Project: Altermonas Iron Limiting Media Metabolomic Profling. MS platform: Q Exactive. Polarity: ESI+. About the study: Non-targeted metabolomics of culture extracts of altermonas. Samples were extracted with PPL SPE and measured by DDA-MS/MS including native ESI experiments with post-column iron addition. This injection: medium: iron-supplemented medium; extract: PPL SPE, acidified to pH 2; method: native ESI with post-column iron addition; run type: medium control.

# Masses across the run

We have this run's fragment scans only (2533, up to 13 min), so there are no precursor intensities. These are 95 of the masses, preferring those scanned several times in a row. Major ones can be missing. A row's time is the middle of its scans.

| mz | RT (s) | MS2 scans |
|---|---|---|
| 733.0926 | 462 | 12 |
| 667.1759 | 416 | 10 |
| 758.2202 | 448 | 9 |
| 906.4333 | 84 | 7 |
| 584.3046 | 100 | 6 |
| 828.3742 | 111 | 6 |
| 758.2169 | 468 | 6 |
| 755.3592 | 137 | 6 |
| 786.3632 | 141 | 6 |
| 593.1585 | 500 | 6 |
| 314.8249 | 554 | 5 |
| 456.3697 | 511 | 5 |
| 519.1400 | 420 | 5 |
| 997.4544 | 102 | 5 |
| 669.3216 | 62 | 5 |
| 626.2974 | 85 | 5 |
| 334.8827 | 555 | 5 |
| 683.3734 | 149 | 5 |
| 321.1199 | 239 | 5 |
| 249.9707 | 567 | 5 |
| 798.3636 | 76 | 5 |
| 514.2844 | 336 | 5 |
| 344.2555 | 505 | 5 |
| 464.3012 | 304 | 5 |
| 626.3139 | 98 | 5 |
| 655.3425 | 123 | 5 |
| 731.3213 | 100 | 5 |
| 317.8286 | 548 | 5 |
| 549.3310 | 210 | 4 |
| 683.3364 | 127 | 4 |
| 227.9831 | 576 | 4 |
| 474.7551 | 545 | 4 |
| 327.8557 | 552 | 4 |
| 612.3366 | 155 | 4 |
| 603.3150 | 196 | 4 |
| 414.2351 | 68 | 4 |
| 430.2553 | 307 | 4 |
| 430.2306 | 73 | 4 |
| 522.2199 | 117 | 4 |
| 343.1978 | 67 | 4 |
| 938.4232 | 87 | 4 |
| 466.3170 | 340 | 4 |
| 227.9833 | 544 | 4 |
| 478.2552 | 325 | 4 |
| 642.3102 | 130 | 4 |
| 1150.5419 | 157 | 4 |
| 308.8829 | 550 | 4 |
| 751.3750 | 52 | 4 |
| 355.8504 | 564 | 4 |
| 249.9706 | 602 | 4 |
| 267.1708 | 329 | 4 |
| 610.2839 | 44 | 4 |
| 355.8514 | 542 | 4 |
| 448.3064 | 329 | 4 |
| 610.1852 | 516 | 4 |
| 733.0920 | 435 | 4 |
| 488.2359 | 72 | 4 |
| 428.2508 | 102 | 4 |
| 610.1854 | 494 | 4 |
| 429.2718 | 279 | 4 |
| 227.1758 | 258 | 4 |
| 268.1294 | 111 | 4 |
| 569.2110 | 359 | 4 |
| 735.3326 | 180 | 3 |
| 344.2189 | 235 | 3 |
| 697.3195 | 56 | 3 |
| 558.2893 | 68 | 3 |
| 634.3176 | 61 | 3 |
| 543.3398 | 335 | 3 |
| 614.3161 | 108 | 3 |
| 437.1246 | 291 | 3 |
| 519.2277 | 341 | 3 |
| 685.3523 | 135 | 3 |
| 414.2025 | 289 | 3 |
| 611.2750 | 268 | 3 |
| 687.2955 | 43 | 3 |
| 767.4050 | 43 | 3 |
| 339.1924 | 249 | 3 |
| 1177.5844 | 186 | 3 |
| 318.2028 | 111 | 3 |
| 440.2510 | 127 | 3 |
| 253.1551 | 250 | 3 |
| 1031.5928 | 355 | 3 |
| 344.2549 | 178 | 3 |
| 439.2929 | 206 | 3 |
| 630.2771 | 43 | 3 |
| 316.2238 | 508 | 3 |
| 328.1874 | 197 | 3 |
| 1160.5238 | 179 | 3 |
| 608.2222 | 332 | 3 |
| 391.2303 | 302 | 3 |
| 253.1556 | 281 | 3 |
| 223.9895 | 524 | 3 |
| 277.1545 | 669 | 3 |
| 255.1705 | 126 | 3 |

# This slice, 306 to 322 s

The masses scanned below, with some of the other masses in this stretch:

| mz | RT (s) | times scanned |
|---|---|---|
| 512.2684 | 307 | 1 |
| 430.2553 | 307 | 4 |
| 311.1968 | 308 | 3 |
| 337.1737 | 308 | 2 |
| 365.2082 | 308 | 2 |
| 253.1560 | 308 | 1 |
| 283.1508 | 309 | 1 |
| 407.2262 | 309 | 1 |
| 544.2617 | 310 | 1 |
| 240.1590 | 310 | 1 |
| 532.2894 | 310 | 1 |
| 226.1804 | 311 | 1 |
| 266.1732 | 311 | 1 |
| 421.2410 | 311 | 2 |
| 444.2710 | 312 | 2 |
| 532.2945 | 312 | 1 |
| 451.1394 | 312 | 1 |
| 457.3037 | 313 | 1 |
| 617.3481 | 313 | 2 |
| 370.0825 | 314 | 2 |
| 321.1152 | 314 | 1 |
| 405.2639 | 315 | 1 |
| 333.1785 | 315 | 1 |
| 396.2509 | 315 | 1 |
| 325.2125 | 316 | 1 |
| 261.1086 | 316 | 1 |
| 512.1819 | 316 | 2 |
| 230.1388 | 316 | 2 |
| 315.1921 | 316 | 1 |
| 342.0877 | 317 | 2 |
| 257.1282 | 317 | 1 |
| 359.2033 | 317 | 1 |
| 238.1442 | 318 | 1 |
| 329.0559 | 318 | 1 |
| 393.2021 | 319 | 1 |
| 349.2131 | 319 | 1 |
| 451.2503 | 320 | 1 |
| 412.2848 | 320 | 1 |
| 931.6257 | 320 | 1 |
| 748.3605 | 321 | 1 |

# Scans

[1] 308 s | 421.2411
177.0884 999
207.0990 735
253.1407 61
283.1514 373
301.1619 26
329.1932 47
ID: Likely COCOCN(COC)c1nc(N(COC)COC)nc(N(COC)COC)n1 (C16H32N6O7, [M+H]+).
Candidates for C16H32N6O7 [M+H]+, with the chance of each:
- COCOCN(COC)c1nc(N(COC)COC)nc(N(COC)COC)n1, p=0.76
- none of these, p=0.24
Peak formulas, by exact mass:
- 329.1932 C13H25N6O4+ (C3H8O3 lost)
- 283.1514 C10H23N2O7+ (C6H10N4 lost)
- 253.1407 C9H21N2O6+ (C7H12N4O lost)
- 207.0990 C8H11N6O+
- 177.0884 C7H9N6+

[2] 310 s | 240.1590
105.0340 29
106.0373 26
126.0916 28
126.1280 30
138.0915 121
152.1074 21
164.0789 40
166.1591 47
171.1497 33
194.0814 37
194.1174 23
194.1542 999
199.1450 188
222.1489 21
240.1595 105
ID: Ion C13H22NO3+, likely [M+H]+ of C13H21NO3; structure open.
Peak formulas, by exact mass:
- 240.1595 C13H22NO3+ (precursor)
- 194.1542 C12H20NO+ (CH2O2 lost)
- 166.1591 C11H20N+ (C2H2O3 lost)
- 138.0915 C8H12NO+ (C5H10O2 lost)

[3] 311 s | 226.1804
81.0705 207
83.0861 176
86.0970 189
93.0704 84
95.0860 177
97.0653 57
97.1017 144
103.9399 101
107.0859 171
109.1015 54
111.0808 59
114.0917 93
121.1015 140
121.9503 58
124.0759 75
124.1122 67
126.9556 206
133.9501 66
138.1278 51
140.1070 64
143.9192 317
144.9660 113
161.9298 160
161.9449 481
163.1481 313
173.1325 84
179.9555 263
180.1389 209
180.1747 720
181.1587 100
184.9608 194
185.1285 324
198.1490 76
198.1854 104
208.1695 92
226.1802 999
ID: Ion formula C13H24NO2+; adduct and structure open.
Peak formulas, by exact mass:
- 226.1802 C13H24NO2+ (precursor)
- 208.1695 C13H22NO+ (H2O lost)
- 198.1854 C12H24NO+ (CO lost)
- 198.1490 C11H20NO2+ (C2H4 lost)
- 181.1587 C12H21O+ (CH3NO lost)
- 180.1747 C12H22N+ (CH2O2 lost)
- 180.1389 C11H18NO+ (C2H6O lost)
- 173.1325 C13H17+ (2 H2O + NH3 lost)
- 163.1481 C12H19+ (CH5NO2 lost)
- 121.1015 C9H13+ (C4H11NO2 lost)
- 111.0808 C7H11O+ (C6H13NO lost)
- 109.1015 C8H13+ (C5H11NO2 lost)
- 107.0859 C8H11+ (C5H13NO2 lost)
- 97.1017 C7H13+ (C6H11NO2 lost)
- 97.0653 C6H9O+ (C7H15NO lost)
- 95.0860 C7H11+ (C6H13NO2 lost)
- 93.0704 C7H9+ (C6H15NO2 lost)
- 83.0861 C6H11+ (C7H13NO2 lost)
- 81.0705 C6H9+ (C7H15NO2 lost)

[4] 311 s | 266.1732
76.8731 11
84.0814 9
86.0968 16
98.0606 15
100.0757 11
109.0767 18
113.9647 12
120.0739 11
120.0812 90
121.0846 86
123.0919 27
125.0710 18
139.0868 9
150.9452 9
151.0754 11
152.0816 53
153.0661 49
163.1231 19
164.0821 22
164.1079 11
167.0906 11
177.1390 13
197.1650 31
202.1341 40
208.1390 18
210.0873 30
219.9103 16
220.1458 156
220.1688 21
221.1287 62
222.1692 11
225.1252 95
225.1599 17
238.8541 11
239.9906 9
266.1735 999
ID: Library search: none. No formula scored well. Mass differences fit CH2O2 to 220.1688. Small ions: 100.0757 C5H10NO+, 98.0606 C5H8NO+, 86.0968 C5H12N+, 84.0814 C5H10N+.

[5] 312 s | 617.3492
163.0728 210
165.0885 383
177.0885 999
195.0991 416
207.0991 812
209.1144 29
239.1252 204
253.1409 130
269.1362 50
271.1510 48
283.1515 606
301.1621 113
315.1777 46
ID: Best ion formula, uncertain: C23H45N12O8+.
Candidates for C23H44N12O8 [M+H]+, with the chance of each:
- COCN(COC)c1nc(NCNc2nc(N(COC)COC)nc(N(COC)COC)n2)nc(N(COC)COC)n1, p=0.21
- none of these, p=0.79
Peak formulas, by exact mass:
- 269.1362 C10H17N6O3+
- 207.0991 C8H11N6O+
- 195.0991 C7H11N6O+
- 177.0885 C7H9N6+
- 165.0885 C6H9N6+
- 163.0728 C6H7N6+

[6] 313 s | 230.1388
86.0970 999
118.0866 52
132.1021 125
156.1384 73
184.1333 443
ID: Ion C11H20NO4+, likely [M+H]+ of C11H19NO4; structure open.
Peak formulas, by exact mass:
- 184.1333 C10H18NO2+ (CH2O2 lost)
- 156.1384 C9H18NO+ (C2H2O3 lost)
- 132.1021 C6H14NO2+ (C5H6O2 lost)
- 118.0866 C5H12NO2+ (C6H8O2 lost)
- 86.0970 C5H12N+ (C6H8O4 lost)

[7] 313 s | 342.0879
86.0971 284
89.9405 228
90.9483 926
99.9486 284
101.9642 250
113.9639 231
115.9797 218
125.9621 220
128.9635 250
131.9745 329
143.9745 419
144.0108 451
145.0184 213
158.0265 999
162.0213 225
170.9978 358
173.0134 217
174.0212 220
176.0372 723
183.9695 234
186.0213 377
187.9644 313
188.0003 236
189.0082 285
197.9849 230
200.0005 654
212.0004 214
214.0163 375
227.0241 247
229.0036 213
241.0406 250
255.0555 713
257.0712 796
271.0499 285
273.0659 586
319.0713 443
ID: Reads as iron adduct ion (FeC13H22N2O5+).

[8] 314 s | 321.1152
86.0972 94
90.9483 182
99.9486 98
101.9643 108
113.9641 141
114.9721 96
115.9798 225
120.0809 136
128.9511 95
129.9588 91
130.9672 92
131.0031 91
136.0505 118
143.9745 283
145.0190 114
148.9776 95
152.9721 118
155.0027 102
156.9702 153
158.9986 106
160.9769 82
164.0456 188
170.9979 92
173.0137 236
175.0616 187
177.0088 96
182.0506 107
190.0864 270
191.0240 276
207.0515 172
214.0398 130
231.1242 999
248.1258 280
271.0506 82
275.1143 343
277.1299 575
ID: Reads as iron adduct ion (FeC16H25O3+).

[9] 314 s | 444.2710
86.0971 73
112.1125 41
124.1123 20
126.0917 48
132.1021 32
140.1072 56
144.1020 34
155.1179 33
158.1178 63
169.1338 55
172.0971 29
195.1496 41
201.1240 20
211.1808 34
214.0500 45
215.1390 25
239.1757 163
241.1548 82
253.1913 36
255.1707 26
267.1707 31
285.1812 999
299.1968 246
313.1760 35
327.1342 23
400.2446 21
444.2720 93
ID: Ion C21H38N3O7+, likely [M+H]+ of C21H37N3O7; structure open.
Peak formulas, by exact mass:
- 444.2720 C21H38N3O7+ (precursor)
- 299.1968 C15H27N2O4+ (C6H11NO3 lost)
- 285.1812 C14H25N2O4+ (C7H13NO3 lost)
- 241.1548 C12H21N2O3+
- 239.1757 C13H23N2O2+
- 214.0500 C12H8NO3+
- 195.1496 C11H19N2O+
- 169.1338 C9H17N2O+
- 158.1178 C8H16NO2+
- 140.1072 C8H14NO+
- 126.0917 C7H12NO+
- 112.1125 C7H14N+
- 86.0971 C5H12N+

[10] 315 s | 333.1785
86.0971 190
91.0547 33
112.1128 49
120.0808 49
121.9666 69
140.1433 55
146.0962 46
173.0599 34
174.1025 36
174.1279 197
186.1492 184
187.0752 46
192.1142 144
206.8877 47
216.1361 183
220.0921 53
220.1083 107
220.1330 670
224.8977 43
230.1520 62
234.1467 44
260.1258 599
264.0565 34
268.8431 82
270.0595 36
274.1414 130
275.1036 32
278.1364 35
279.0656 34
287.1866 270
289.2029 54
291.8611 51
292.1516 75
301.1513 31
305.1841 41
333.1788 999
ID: Ion formula C16H26N2NaO4+; adduct and structure open. Another ion of the same compound would help confirm this.
Peak formulas, by exact mass:
- 333.1788 C16H26N2NaO4+ (precursor)
- 305.1841 C15H26N2NaO3+ (CO lost)
- 292.1516 C14H23NNaO4+ (C2H3N lost)
- 278.1364 C13H21NNaO4+ (C3H5N lost)
- 274.1414 C14H21NNaO3+ (C2H5NO lost)
- 260.1258 C13H19NNaO3+ (C3H7NO lost)
- 234.1467 C12H21NNaO2+ (C4H5NO2 lost)
- 230.1520 C13H21NNaO+ (C3H5NO3 lost)
- 220.1330 C13H18NO2+ (C3H8NNaO2 lost)
- 216.1361 C12H19NNaO+ (C4H7NO3 lost)
- 192.1142 C12H16O2+•
- 186.1492 C10H20NO2+ (C6H6NNaO2 lost)
- 174.1279 C12H16N+ (C4H10NNaO4 lost)
- 173.0599 C11H9O2+
- 146.0962 C10H12N+ (C6H14NNaO4 lost)
- 140.1433 C9H18N+ (C7H8NNaO4 lost)
- 120.0808 C8H10N+
- 112.1128 C7H14N+
- 91.0547 C7H7+
- 86.0971 C5H12N+

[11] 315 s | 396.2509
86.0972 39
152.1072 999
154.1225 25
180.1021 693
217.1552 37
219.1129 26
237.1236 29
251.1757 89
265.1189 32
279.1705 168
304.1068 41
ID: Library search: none. Ranked ion formulas (unconfirmed): C20H34N3O5+ 0.10. Small ions: 152.1072 C9H14NO+.

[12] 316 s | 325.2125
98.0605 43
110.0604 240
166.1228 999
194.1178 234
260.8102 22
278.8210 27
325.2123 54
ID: Ion formula C17H29N2O4+; adduct and structure open.
Peak formulas, by exact mass:
- 325.2123 C17H29N2O4+ (precursor)
- 194.1178 C11H16NO2+ (C6H13NO2 lost)
- 166.1228 C10H16NO+ (C7H13NO3 lost)
- 110.0604 C6H8NO+
- 98.0605 C5H8NO+

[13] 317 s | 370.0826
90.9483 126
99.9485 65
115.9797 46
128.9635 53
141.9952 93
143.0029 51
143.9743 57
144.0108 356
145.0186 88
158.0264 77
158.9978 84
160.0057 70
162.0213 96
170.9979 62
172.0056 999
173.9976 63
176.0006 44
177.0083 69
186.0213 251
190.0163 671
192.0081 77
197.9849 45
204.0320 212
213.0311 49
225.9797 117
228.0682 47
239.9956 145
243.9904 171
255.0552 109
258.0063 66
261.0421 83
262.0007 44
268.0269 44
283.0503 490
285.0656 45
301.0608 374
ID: Reads as iron adduct ion (FeC14H22N2O6+).

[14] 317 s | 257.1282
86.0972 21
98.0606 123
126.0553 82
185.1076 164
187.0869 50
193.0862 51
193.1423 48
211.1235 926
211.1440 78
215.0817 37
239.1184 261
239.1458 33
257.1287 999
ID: Ion formula C15H17N2O2+; adduct and structure open.
Peak formulas, by exact mass:
- 257.1287 C15H17N2O2+ (precursor)
- 239.1184 C15H15N2O+ (H2O lost)
- 211.1235 C14H15N2+ (CH2O2 lost)
- 187.0869 C11H11N2O+ (C4H6O lost)
- 185.1076 C12H13N2+ (C3H4O2 lost)
- 126.0553 C6H8NO2+ (C9H9N lost)
- 98.0606 C5H8NO+ (C10H9NO lost)

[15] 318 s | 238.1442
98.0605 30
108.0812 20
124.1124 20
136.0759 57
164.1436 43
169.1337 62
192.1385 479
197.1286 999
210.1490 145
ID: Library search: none. No formula scored well. Mass differences fit CO to 210.1490, CH2O2 to 192.1385. Small ions: 136.0759 C8H10NO+.

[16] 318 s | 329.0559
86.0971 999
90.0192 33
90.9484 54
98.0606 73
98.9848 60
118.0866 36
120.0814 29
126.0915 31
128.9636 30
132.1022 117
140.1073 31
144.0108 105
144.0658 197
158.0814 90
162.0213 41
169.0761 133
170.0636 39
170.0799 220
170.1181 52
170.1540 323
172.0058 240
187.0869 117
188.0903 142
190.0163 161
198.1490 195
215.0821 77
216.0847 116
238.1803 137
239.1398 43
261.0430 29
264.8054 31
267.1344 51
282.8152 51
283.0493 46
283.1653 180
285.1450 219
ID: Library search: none. No formula scored well. Small ions: 158.0814 C7H12NO3+, 144.0658 C6H10NO3+, 98.0606 C5H8NO+, 86.0971 C5H12N+. Often a marker: 86.0971 (leucine or isoleucine immonium); isomers are possible.

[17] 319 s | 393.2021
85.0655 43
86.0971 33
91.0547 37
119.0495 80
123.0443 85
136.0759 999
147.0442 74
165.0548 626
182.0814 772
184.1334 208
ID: Ion C20H29N2O6+, likely [M+H]+ of C20H28N2O6; structure open.
Peak formulas, by exact mass:
- 184.1334 C10H18NO2+
- 182.0814 C9H12NO3+
- 165.0548 C9H9O3+
- 147.0442 C9H7O2+
- 136.0759 C8H10NO+
- 123.0443 C7H7O2+
- 119.0495 C8H7O+
- 85.0655 C5H9O+

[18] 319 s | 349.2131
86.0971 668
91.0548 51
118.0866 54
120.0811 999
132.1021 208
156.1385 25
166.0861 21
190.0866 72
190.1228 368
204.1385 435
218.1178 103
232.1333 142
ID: Ion C19H29N2O4+, likely [M+H]+ of C19H28N2O4; structure open.
Peak formulas, by exact mass:
- 232.1333 C14H18NO2+ (C5H11NO2 lost)
- 218.1178 C13H16NO2+ (C6H13NO2 lost)
- 204.1385 C13H18NO+ (C6H11NO3 lost)
- 190.1228 C12H16NO+ (C7H13NO3 lost)
- 190.0866 C11H12NO2+ (C8H17NO2 lost)
- 132.1021 C6H14NO2+
- 120.0811 C8H10N+
- 118.0866 C5H12NO2+
- 91.0548 C7H7+
- 86.0971 C5H12N+

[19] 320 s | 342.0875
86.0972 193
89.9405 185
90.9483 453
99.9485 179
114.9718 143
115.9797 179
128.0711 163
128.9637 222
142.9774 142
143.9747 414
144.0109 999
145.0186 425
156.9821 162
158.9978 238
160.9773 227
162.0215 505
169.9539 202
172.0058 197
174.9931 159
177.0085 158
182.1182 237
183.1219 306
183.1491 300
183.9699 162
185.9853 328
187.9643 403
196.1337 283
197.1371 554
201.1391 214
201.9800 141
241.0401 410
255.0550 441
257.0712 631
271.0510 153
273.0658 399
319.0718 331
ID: Reads as iron adduct ion (FeC13H22N2O5+).

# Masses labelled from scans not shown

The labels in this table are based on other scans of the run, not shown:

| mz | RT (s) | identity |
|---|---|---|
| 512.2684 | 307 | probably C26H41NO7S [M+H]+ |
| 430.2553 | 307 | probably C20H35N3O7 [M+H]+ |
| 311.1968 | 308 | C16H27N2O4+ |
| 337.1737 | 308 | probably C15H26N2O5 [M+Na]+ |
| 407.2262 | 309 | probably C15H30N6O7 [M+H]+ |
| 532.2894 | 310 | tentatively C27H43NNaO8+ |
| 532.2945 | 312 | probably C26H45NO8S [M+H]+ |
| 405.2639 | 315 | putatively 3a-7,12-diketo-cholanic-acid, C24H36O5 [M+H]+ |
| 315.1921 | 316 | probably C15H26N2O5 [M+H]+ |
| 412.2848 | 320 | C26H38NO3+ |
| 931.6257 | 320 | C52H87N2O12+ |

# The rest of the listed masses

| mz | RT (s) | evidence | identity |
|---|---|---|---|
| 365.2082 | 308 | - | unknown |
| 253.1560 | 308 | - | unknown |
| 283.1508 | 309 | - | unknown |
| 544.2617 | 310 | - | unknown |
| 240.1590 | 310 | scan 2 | probably C13H21NO3 [M+H]+ |
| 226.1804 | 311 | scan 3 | C13H24NO2+ |
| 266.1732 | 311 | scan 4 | unknown |
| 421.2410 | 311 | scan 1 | likely COCOCN(COC)c1nc(N(COC)COC)nc(N(COC)COC)n1, C16H32N6O7 [M+H]+, usually a lab contaminant |
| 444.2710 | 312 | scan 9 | probably C21H37N3O7 [M+H]+ |
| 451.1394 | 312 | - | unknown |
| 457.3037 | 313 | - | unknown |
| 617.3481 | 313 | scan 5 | tentatively C23H45N12O8+ |
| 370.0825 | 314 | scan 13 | probably an iron adduct ion |
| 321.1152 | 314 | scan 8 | probably an iron adduct ion |
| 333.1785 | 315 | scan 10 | probably C16H26N2NaO4+ |
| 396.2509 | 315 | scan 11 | unknown |
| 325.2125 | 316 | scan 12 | C17H29N2O4+ |
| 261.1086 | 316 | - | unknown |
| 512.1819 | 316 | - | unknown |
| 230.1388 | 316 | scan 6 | probably C11H19NO4 [M+H]+ |
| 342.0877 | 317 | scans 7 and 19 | probably an iron adduct ion |
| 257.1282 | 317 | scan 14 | C15H17N2O2+ |
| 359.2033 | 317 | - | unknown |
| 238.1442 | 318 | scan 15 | unknown |
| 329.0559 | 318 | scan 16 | unknown |
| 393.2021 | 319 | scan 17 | probably C20H28N2O6 [M+H]+ |
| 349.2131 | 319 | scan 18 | probably C19H28N2O4 [M+H]+ |
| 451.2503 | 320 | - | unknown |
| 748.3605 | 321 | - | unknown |